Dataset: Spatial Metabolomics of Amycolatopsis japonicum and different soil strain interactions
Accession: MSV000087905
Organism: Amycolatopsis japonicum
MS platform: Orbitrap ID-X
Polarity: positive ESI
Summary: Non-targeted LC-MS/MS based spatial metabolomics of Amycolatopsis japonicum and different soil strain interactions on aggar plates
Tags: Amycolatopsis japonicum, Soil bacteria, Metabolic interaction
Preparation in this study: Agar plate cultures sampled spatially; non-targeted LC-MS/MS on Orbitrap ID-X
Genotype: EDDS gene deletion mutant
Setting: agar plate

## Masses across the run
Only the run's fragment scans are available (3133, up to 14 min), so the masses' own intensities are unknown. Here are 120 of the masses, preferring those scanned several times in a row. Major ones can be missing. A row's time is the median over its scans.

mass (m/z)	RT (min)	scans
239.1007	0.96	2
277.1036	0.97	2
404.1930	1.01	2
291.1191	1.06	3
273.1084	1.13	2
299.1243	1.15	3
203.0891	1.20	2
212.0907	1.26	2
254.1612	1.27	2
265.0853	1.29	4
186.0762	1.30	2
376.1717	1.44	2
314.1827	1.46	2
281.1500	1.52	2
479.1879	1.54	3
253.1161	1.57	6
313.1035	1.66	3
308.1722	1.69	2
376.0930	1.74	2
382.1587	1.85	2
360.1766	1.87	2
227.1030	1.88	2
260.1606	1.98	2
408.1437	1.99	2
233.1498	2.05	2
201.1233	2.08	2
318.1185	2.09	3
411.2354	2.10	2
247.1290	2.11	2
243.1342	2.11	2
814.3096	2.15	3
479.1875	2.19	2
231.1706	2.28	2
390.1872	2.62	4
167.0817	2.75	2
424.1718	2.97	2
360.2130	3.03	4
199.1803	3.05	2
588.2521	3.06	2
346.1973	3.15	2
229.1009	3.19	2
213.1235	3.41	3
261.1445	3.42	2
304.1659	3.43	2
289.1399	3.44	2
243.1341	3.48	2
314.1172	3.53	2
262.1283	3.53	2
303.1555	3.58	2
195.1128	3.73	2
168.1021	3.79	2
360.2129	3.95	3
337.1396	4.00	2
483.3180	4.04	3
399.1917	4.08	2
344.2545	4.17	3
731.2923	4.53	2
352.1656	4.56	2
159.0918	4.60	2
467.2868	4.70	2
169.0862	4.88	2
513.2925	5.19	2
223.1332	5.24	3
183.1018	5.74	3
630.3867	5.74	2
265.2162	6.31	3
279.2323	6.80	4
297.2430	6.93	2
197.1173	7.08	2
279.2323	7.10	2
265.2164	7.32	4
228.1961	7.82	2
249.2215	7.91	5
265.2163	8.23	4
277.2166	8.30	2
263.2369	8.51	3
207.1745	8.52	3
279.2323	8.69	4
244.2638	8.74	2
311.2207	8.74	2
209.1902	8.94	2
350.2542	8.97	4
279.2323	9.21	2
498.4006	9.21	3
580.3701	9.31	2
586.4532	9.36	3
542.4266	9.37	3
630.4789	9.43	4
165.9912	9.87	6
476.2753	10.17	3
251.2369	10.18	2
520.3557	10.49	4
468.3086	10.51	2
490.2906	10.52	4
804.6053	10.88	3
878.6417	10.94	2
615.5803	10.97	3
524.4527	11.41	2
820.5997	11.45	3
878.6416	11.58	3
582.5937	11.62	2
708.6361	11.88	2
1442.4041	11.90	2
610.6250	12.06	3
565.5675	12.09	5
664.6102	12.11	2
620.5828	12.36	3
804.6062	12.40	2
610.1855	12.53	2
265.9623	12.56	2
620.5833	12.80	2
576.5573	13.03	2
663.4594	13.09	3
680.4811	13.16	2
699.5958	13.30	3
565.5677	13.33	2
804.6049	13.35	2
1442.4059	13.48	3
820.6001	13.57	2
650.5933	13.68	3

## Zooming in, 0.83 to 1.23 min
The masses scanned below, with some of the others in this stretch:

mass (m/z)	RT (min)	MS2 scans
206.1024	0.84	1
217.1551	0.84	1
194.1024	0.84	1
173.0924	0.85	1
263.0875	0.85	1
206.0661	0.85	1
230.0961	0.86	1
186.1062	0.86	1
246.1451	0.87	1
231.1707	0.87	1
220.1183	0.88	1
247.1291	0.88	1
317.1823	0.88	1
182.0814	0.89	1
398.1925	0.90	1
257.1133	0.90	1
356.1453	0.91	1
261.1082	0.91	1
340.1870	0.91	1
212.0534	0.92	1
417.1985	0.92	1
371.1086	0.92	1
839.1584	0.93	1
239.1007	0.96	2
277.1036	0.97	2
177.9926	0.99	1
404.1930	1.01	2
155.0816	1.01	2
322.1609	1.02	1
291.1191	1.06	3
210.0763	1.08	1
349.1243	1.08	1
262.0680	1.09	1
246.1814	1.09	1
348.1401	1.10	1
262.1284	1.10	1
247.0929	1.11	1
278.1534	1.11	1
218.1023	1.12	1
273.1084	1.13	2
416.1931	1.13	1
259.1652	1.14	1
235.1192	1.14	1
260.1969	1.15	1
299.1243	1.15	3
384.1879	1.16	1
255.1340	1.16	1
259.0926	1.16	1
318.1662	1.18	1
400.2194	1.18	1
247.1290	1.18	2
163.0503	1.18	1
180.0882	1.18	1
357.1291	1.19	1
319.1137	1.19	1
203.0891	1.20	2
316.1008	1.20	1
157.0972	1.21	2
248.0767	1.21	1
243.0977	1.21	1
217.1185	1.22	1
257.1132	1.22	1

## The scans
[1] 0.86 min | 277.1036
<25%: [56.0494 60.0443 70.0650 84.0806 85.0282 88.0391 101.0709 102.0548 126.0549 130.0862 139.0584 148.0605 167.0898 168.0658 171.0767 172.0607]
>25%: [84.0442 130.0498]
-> Tentatively Glu-glu, NC(CCC(=O)O)C(=O)NC(CCC(=O)O)C(=O)O or a related isomer (C10H16N2O7, [M+H]+).
Assigned peaks:
- 56.0494: C3H6N+
- 70.0650: C4H8N+
- 84.0442: C4H6NO+
- 84.0806: C5H10N+
- 88.0391: C3H6NO2+
- 102.0548: C4H8NO2+
- 130.0498: C5H8NO3+
- 148.0605: C5H10NO4+
- 168.0658: C8H10NO3+
- 172.0607: C7H10NO4+

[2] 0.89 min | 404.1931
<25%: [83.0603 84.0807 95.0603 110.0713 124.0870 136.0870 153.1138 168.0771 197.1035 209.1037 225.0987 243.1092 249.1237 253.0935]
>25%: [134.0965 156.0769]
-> Tentatively CNC(Cc1ccccc1)C(=O)NC(CNC(Cc1c[nH]cn1)C(=O)O)C(=O)O or a related isomer (C19H25N5O5, [M+H]+). Likely class: Carboxylic acids and derivatives.
Assigned peaks:
- 95.0603: C5H7N2+
- 110.0713: C5H8N3+
- 124.0870: C6H10N3+
- 134.0965: C9H12N+
- 136.0870: C7H10N3+
- 156.0769: C6H10N3O2+
- 168.0771: C7H10N3O2+
- 197.1035: C8H13N4O2+
- 209.1037: C9H13N4O2+
- 225.0987: C9H13N4O3+
- 243.1092: C9H15N4O4+
- 249.1237: C13H17N2O3+
- 253.0935: C10H13N4O4+

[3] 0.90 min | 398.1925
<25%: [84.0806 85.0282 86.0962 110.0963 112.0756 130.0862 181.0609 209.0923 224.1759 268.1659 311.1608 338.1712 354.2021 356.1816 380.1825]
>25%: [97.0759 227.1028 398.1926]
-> Ion C18H28N3O7+, likely [M+H]+ of C18H27N3O7; structure open.
Assigned peaks:
- 84.0806: C5H10N+
- 85.0282: C4H5O2+
- 86.0962: C5H12N+
- 97.0759: C5H9N2+
- 110.0963: C7H12N+
- 112.0756: C6H10NO+
- 130.0862: C6H12NO2+
- 181.0609: C8H9N2O3+
- 209.0923: C10H13N2O3+
- 224.1759: C12H22N3O+
- 227.1028: C10H15N2O4+
- 268.1659: C13H22N3O3+
- 311.1608: C15H23N2O5+ (C3H5NO2 lost)
- 338.1712: C16H24N3O5+ (C2H4O2 lost)
- 354.2021: C17H28N3O5+ (CO2 lost)
- 356.1816: C16H26N3O6+ (C2H2O lost)
- 380.1825: C18H26N3O6+ (H2O lost)
- 398.1926: C18H28N3O7+ (precursor)

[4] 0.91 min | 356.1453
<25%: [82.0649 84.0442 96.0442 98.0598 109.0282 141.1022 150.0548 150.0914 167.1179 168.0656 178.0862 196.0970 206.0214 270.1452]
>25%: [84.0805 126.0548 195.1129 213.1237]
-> Tentative formulas, best first: C15H22N3O7+ 0.73. Top candidate: [M+H]+ of C15H21N3O7. Under C15H22N3O7+: peaks explained: 270.1452 C12H20N3O4+, 213.1237 C10H17N2O3+, 196.0970 C10H14NO3+, 195.1129 C10H15N2O2+, 178.0862 C10H12NO2+, 168.0656 C8H10NO3+, 167.1179 C9H15N2O+, 150.0914 C9H12NO+, 150.0548 C8H8NO2+, 141.1022 C7H13N2O+, 126.0548 C6H8NO2+, 109.0282 C6H5O2+, 98.0598 C5H8NO+, 96.0442 C5H6NO+, 84.0805 C5H10N+, 84.0442 C4H6NO+, 82.0649 C5H8N+.

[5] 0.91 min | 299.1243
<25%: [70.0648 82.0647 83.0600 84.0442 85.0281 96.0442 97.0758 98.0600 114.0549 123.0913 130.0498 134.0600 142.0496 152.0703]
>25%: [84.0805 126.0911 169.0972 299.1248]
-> Ion formula C13H19N2O6+; adduct and structure open. Likely class: Carboxylic acids and derivatives. This scan alone may not settle the call.
Assigned peaks:
- 70.0648: C4H8N+
- 82.0647: C5H8N+
- 83.0600: C4H7N2+
- 84.0442: C4H6NO+
- 84.0805: C5H10N+
- 85.0281: C4H5O2+
- 96.0442: C5H6NO+
- 97.0758: C5H9N2+
- 114.0549: C5H8NO2+
- 123.0913: C7H11N2+
- 126.0911: C7H12NO+
- 130.0498: C5H8NO3+
- 134.0600: C8H8NO+
- 142.0496: C6H8NO3+
- 152.0703: C8H10NO2+
- 169.0972: C8H13N2O2+
- 299.1248: C13H19N2O6+ (precursor)

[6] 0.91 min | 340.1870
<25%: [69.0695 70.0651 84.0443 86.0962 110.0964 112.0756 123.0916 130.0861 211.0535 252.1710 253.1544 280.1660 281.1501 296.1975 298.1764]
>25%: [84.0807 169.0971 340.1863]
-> Ion formula C16H26N3O5+; adduct and structure open.
Assigned peaks:
- 70.0651: C4H8N+
- 84.0807: C5H10N+
- 86.0962: C5H12N+
- 110.0964: C7H12N+
- 112.0756: C6H10NO+
- 123.0916: C7H11N2+
- 130.0861: C6H12NO2+
- 169.0971: C8H13N2O2+
- 252.1710: C13H22N3O2+ (C3H4O3 lost)
- 253.1544: C13H21N2O3+ (C3H5NO2 lost)
- 280.1660: C14H22N3O3+ (C2H4O2 lost)
- 296.1975: C15H26N3O3+ (CO2 lost)
- 298.1764: C14H24N3O4+ (C2H2O lost)
- 340.1863: C16H26N3O5+ (precursor)

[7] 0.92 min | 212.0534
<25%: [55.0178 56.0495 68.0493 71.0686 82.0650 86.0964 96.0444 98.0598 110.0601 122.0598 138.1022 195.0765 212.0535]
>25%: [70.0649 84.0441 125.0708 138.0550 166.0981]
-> Ion formula probably C7H11NNaO5+. Another ion of the same compound would help confirm this.
Assigned peaks:
- 55.0178: C3H3O+
- 56.0495: C3H6N+
- 68.0493: C4H6N+
- 70.0649: C4H8N+
- 82.0650: C5H8N+
- 84.0441: C4H6NO+
- 96.0444: C5H6NO+
- 98.0598: C5H8NO+
- 110.0601: C6H8NO+
- 138.0550: C7H8NO2+
- 212.0535: C7H11NNaO5+ (precursor)

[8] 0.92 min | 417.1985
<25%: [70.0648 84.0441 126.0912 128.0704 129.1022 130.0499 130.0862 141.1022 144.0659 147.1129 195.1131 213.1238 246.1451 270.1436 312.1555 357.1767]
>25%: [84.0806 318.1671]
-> Ion C17H29N4O8+, likely [M+H]+ of C17H28N4O8; structure open. Likely class: Carboxylic acids and derivatives.
Assigned peaks:
- 70.0648: C4H8N+
- 84.0441: C4H6NO+
- 84.0806: C5H10N+
- 126.0912: C7H12NO+
- 128.0704: C6H10NO2+
- 129.1022: C6H13N2O+
- 130.0499: C5H8NO3+
- 130.0862: C6H12NO2+
- 141.1022: C7H13N2O+
- 144.0659: C6H10NO3+
- 147.1129: C6H15N2O2+
- 195.1131: C10H15N2O2+
- 213.1238: C10H17N2O3+
- 246.1451: C10H20N3O4+
- 312.1555: C14H22N3O5+
- 357.1767: C15H25N4O6+ (C2H4O2 lost)

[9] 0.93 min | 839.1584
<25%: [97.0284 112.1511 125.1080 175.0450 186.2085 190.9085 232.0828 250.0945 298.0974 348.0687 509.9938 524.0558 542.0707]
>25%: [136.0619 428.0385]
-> Low-mass fragments fit 136.0619 C5H6N5+, 97.0284 C5H5O2+.

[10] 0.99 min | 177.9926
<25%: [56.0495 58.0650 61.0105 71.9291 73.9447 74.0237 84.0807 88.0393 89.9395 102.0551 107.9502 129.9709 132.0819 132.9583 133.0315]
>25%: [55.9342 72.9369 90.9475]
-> Reads as inorganic or metal-containing ion.

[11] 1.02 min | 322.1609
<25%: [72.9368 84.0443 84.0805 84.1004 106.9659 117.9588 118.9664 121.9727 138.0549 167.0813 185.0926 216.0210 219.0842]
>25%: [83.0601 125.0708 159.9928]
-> Tentative formulas, best first: C12H24N3O7+ 0.57. Top candidate: [M+H]+ of C12H23N3O7. Under C12H24N3O7+: assigned product ions: 185.0926 C8H13N2O3+, 167.0813 C8H11N2O2+, 138.0549 C7H8NO2+, 125.0708 C6H9N2O+, 121.9727 CNO6+, 84.0805 C5H10N+, 84.0443 C4H6NO+, 83.0601 C4H7N2+.

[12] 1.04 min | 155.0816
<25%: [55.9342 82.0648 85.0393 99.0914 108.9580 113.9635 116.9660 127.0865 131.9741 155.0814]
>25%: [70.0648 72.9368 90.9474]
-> Ion formula probably C7H11N2O2+. Some main peaks are unassigned, so the spectrum may be mixed.

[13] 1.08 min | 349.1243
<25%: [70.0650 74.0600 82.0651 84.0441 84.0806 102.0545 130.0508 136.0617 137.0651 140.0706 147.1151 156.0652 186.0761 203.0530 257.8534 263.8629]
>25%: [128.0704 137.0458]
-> Ion C13H21N2O9+, likely [M+H]+ of C13H20N2O9; structure open. This scan alone may not settle the call.
Assigned peaks:
- 70.0650: C4H8N+
- 74.0600: C3H8NO+
- 82.0651: C5H8N+
- 84.0441: C4H6NO+
- 84.0806: C5H10N+
- 102.0545: C4H8NO2+
- 128.0704: C6H10NO2+
- 140.0706: C7H10NO2+
- 156.0652: C7H10NO3+
- 186.0761: C8H12NO4+

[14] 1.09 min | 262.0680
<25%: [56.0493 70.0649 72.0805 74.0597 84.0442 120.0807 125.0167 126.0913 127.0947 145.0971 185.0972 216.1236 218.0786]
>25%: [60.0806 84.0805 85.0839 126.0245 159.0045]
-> Low-mass fragments fit 145.0971 C6H13N2O2+, 126.0913 C7H12NO+, 120.0807 C8H10N+, 84.0805 C5H10N+, 84.0442 C4H6NO+, 74.0597 C3H8NO+, 72.0805 C4H10N+, 70.0649 C4H8N+, 60.0806 C3H10N+, 56.0493 C3H6N+.

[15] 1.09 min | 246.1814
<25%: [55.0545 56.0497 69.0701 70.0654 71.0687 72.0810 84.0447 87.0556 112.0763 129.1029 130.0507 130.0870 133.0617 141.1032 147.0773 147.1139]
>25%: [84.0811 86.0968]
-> Ion formula C11H24N3O3+; adduct and structure open. Likely class: Carboxylic acids and derivatives. May be an in-source fragment.
Assigned peaks:
- 55.0545: C4H7+
- 56.0497: C3H6N+
- 70.0654: C4H8N+
- 72.0810: C4H10N+
- 84.0447: C4H6NO+
- 84.0811: C5H10N+
- 86.0968: C5H12N+
- 87.0556: C3H7N2O+
- 112.0763: C6H10NO+
- 129.1029: C6H13N2O+
- 130.0507: C5H8NO3+
- 130.0870: C6H12NO2+

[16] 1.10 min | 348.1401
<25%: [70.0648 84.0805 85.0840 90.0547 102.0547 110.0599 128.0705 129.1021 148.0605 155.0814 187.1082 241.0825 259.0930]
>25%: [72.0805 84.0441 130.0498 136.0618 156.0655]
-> Ion formula probably C13H22N3O8+.
Chance of each structure for C13H21N3O8 [M+H]+:
- CC(NC(=O)CCC(NC(=O)CCC(N)C(=O)O)C(=O)O)C(=O)O: 0.14
- CC(NC(=O)CCC(N)C(=O)O)C(=O)NC(CCC(=O)O)C(=O)O (in silico): 0.06
- none of these: 0.80
Assigned peaks:
- 70.0648: C4H8N+
- 72.0805: C4H10N+
- 84.0441: C4H6NO+
- 84.0805: C5H10N+
- 90.0547: C3H8NO2+
- 102.0547: C4H8NO2+
- 110.0599: C6H8NO+
- 128.0705: C6H10NO2+
- 129.1021: C6H13N2O+
- 130.0498: C5H8NO3+
- 148.0605: C5H10NO4+
- 155.0814: C7H11N2O2+
- 156.0655: C7H10NO3+
- 187.1082: C8H15N2O3+
- 241.0825: C10H13N2O5+
- 259.0930: C10H15N2O6+ (C3H7NO2 lost)

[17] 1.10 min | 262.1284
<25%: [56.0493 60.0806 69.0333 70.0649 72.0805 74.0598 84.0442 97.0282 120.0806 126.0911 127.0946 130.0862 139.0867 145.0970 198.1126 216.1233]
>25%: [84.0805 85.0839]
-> Ion C11H20NO6+, likely [M+H]+ of C11H19NO6; structure open. Likely class: Carboxylic acids and derivatives.
Assigned peaks:
- 56.0493: C3H6N+
- 60.0806: C3H10N+
- 69.0333: C4H5O+
- 70.0649: C4H8N+
- 72.0805: C4H10N+
- 74.0598: C3H8NO+
- 84.0442: C4H6NO+
- 84.0805: C5H10N+
- 97.0282: C5H5O2+
- 120.0806: C8H10N+
- 126.0911: C7H12NO+
- 130.0862: C6H12NO2+
- 198.1126: C10H16NO3+ (CH2O2 + H2O lost)
- 216.1233: C10H18NO4+ (CH2O2 lost)

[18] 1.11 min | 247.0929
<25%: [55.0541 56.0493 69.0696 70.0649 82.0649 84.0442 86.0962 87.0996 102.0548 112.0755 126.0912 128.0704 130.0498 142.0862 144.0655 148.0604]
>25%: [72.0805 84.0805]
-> Ion formula C9H15N2O6+; adduct and structure open. Another ion of the same compound would help confirm this.
Assigned peaks:
- 55.0541: C4H7+
- 70.0649: C4H8N+
- 72.0805: C4H10N+
- 84.0442: C4H6NO+
- 84.0805: C5H10N+
- 86.0962: C5H12N+
- 102.0548: C4H8NO2+
- 112.0755: C6H10NO+
- 126.0912: C7H12NO+
- 128.0704: C6H10NO2+
- 130.0498: C5H8NO3+
- 142.0862: C7H12NO2+
- 148.0604: C5H10NO4+ (C4H5NO2 lost)

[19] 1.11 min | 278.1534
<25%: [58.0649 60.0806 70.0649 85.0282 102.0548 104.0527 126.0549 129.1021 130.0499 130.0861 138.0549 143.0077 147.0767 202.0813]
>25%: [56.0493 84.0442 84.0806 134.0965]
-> Low-mass fragments fit 147.0767 C5H11N2O3+, 134.0965 C9H12N+, 130.0861 C6H12NO2+, 130.0499 C5H8NO3+, 129.1021 C6H13N2O+, 102.0548 C4H8NO2+, 85.0282 C4H5O2+, 84.0806 C5H10N+, 84.0442 C4H6NO+, 70.0649 C4H8N+, 60.0806 C3H10N+, 58.0649 C3H8N+, 56.0493 C3H6N+. Tentative formulas, best first: C11H24N3O3S+ 0.45; C19H20NO+ 0.14.

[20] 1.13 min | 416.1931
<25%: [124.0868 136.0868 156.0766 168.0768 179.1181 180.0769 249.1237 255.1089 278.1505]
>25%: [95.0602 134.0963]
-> Ion formula probably C20H26N5O5+.
Assigned peaks:
- 95.0602: C5H7N2+
- 124.0868: C6H10N3+
- 134.0963: C9H12N+
- 168.0768: C7H10N3O2+
- 179.1181: C10H15N2O+
- 180.0769: C8H10N3O2+
- 249.1237: C13H17N2O3+
- 255.1089: C10H15N4O4+
- 278.1505: C14H20N3O3+

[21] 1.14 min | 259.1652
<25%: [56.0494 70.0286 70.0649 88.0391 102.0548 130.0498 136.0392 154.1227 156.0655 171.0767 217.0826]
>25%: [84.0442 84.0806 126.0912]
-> Ion C12H23N2O4+, likely [M+H]+ of C12H22N2O4; structure open.
Assigned peaks:
- 56.0494: C3H6N+
- 70.0649: C4H8N+
- 84.0442: C4H6NO+
- 84.0806: C5H10N+
- 88.0391: C3H6NO2+
- 126.0912: C7H12NO+
- 130.0498: C5H8NO3+
- 156.0655: C7H10NO3+
- 171.0767: C7H11N2O3+ (C5H12O lost)

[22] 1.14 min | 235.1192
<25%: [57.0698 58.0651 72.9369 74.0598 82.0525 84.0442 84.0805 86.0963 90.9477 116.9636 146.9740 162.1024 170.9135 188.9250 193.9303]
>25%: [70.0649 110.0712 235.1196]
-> Best structure, with high confidence: Cyclo(his-pro), O=C1C(Cc2cnc[nH]2)N=C(O)C2CCCN12 (C11H14N4O2, [M+H]+). Likely class: Carboxylic acids and derivatives.
Chance of each structure for C11H14N4O2 [M+H]+:
- Cyclo(his-pro), O=C1C(Cc2cnc[nH]2)N=C(O)C2CCCN12: 0.94
- none of these: 0.06
Assigned peaks:
- 57.0698: C4H9+
- 58.0651: C3H8N+
- 70.0649: C4H8N+ pyrrolinium (proline/pyrrolidine immonium)
- 74.0598: C3H8NO+
- 84.0442: C4H6NO+
- 84.0805: C5H10N+
- 86.0963: C5H12N+
- 110.0712: C5H8N3+ histidine immonium
- 162.1024: C9H12N3+ (C2H3NO2 lost)
- 235.1196: C11H15N4O2+ (precursor)

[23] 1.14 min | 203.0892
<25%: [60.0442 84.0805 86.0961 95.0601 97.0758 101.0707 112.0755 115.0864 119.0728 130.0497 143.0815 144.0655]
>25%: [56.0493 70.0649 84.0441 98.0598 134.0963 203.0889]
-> Low-mass fragments fit 144.0655 C6H10NO3+, 143.0815 C6H11N2O2+, 130.0497 C5H8NO3+, 112.0755 C6H10NO+, 101.0707 C4H9N2O+, 98.0598 C5H8NO+, 97.0758 C5H9N2+, 95.0601 C5H7N2+, 84.0805 C5H10N+, 84.0441 C4H6NO+, 70.0649 C4H8N+, 60.0442 C2H6NO+, 56.0493 C3H6N+.

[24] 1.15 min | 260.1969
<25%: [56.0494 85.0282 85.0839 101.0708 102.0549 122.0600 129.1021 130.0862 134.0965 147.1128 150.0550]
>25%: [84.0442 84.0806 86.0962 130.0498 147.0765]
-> Ion C12H26N3O3+, likely [M+H]+ of C12H25N3O3; structure open. Likely class: Carboxylic acids and derivatives.
Chance of each structure for C12H25N3O3 [M+H]+:
- Lysyl-Isoleucine, CCC(C)C(NC(=O)C(N)CCCCN)C(=O)O: 0.09
- isoleucyl-lysine, CCC(C)C(N)C(=O)NC(CCCCN)C(=O)O: 0.05
- H-Lys-Leu-OH, CC(C)CC(NC(=O)C(N)CCCCN)C(=O)O: 0.05
- 6-amino-2-(2-aminohexanoylamino)hexanoic acid, CCCCC(N)C(=O)NC(CCCCN)C(=O)O: 0.03
- none of these: 0.78
Assigned peaks:
- 84.0442: C4H6NO+
- 84.0806: C5H10N+
- 86.0962: C5H12N+
- 101.0708: C4H9N2O+
- 129.1021: C6H13N2O+
- 130.0498: C5H8NO3+
- 147.0765: C5H11N2O3+
- 147.1128: C6H15N2O2+

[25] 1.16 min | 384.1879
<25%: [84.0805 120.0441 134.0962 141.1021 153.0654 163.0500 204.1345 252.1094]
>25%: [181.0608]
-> Low-mass fragments fit 141.1021 C7H13N2O+, 134.0962 C9H12N+, 84.0805 C5H10N+. Tentative formulas, best first: C16H26N5O6+ 0.43.

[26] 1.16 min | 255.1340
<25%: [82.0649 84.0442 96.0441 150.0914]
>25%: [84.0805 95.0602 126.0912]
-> Ion formula probably C12H19N2O4+.
Assigned peaks:
- 84.0805: C5H10N+
- 95.0602: C5H7N2+
- 126.0912: C7H12NO+

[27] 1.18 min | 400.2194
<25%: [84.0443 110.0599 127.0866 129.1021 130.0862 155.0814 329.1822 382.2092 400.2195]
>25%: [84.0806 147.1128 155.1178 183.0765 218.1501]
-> Ion C17H30N5O6+, likely [M+H]+ of C17H29N5O6; structure open.
Assigned peaks:
- 84.0806: C5H10N+
- 129.1021: C6H13N2O+
- 130.0862: C6H12NO2+
- 147.1128: C6H15N2O2+
- 155.0814: C7H11N2O2+
- 155.1178: C8H15N2O+
- 183.0765: C8H11N2O3+
- 218.1501: C9H20N3O3+
- 329.1822: C14H25N4O5+ (C3H5NO lost)
- 400.2195: C17H30N5O6+ (precursor)

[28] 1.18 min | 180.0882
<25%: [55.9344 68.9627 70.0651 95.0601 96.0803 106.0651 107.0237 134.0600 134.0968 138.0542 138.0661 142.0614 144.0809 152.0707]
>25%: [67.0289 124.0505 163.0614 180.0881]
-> Ion C7H10N5O+, likely [M+H]+ of C7H9N5O; structure open.
Chance of each structure for C7H9N5O [M+H]+:
- 2-amino-7,9-dimethyl-6-oxo-1H-purin-9-ium-1-ide, Cn1c[n+](C)c2nc(N)[n-]c(=O)c21: 0.05
- 6-methoxy-7-methylpurin-2-amine, COc1nc(N)nc2ncn(C)c12: 0.04
- 2-amino-1,7-dimethylpurin-6-one, Cn1c(N)nc2ncn(C)c2c1=O: 0.04
- none of these: 0.87
Assigned peaks:
- 67.0289: C3H3N2+
- 70.0651: C4H8N+
- 95.0601: C5H7N2+ (C2H3N3O lost)
- 107.0237: C5H3N2O+ (C2H7N3 lost)
- 124.0505: C5H6N3O+ (C2H4N2 lost)
- 138.0542: C5H6N4O+•
- 138.0661: C6H8N3O+ (CH2N2 lost)
- 163.0614: C7H7N4O+ (NH3 lost)
- 180.0881: C7H10N5O+ (precursor)

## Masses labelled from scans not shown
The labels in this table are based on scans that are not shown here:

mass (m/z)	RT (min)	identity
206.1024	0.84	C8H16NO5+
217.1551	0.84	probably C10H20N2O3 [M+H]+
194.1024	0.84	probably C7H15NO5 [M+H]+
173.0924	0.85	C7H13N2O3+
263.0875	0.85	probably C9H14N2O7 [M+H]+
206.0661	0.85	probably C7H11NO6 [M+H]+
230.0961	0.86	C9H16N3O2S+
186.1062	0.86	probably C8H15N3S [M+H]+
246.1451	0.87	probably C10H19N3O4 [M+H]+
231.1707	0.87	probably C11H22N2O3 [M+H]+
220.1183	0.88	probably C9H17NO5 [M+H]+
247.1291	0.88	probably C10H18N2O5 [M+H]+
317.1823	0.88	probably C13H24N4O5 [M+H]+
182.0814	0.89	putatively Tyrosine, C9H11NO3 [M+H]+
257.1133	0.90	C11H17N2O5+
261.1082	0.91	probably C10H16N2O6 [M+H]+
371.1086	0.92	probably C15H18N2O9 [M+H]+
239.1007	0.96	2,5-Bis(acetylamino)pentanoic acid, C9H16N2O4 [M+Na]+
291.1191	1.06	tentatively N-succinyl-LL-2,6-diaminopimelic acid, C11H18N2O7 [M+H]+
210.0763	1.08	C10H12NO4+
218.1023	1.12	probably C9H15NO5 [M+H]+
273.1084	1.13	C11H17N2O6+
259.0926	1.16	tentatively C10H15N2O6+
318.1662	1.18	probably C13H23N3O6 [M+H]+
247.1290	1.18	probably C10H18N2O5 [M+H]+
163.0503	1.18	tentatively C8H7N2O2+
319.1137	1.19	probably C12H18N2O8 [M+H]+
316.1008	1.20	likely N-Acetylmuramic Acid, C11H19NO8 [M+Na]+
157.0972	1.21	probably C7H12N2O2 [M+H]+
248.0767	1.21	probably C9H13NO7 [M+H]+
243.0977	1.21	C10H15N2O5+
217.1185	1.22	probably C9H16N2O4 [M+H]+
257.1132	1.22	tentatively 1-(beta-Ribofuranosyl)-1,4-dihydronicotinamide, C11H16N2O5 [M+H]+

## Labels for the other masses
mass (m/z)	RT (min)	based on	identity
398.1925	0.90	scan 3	probably C18H27N3O7 [M+H]+
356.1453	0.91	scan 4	unassigned
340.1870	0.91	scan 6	C16H26N3O5+
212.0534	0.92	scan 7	tentatively C7H11NNaO5+
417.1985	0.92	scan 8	probably C17H28N4O8 [M+H]+
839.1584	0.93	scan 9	unassigned
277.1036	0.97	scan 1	tentatively Glu-glu or an isomer, C10H16N2O7 [M+H]+
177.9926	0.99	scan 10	probably an inorganic or metal-containing ion
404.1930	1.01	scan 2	tentatively CNC(Cc1ccccc1)C(=O)NC(CNC(Cc1c[nH]cn1)C(=O)O)C(=O)O or an isomer, C19H25N5O5 [M+H]+
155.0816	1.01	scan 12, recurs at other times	tentatively C7H11N2O2+ (the spectrum may be mixed) (perhaps background, or a peak's tail)
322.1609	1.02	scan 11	unassigned
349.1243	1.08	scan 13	probably C13H20N2O9 [M+H]+
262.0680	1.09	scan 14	unassigned
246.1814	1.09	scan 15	C11H24N3O3+
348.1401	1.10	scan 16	tentatively C13H22N3O8+
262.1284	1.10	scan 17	probably C11H19NO6 [M+H]+
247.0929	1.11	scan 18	probably C9H15N2O6+
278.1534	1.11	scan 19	unassigned
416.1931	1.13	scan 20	tentatively C20H26N5O5+
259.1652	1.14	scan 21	probably C12H22N2O4 [M+H]+
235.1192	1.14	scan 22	Cyclo(his-pro), C11H14N4O2 [M+H]+
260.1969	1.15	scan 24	probably C12H25N3O3 [M+H]+
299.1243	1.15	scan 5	probably C13H19N2O6+
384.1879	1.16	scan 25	unassigned
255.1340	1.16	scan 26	tentatively C12H19N2O4+
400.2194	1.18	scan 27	probably C17H29N5O6 [M+H]+
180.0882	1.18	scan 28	probably C7H9N5O [M+H]+
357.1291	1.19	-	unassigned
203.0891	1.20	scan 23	unassigned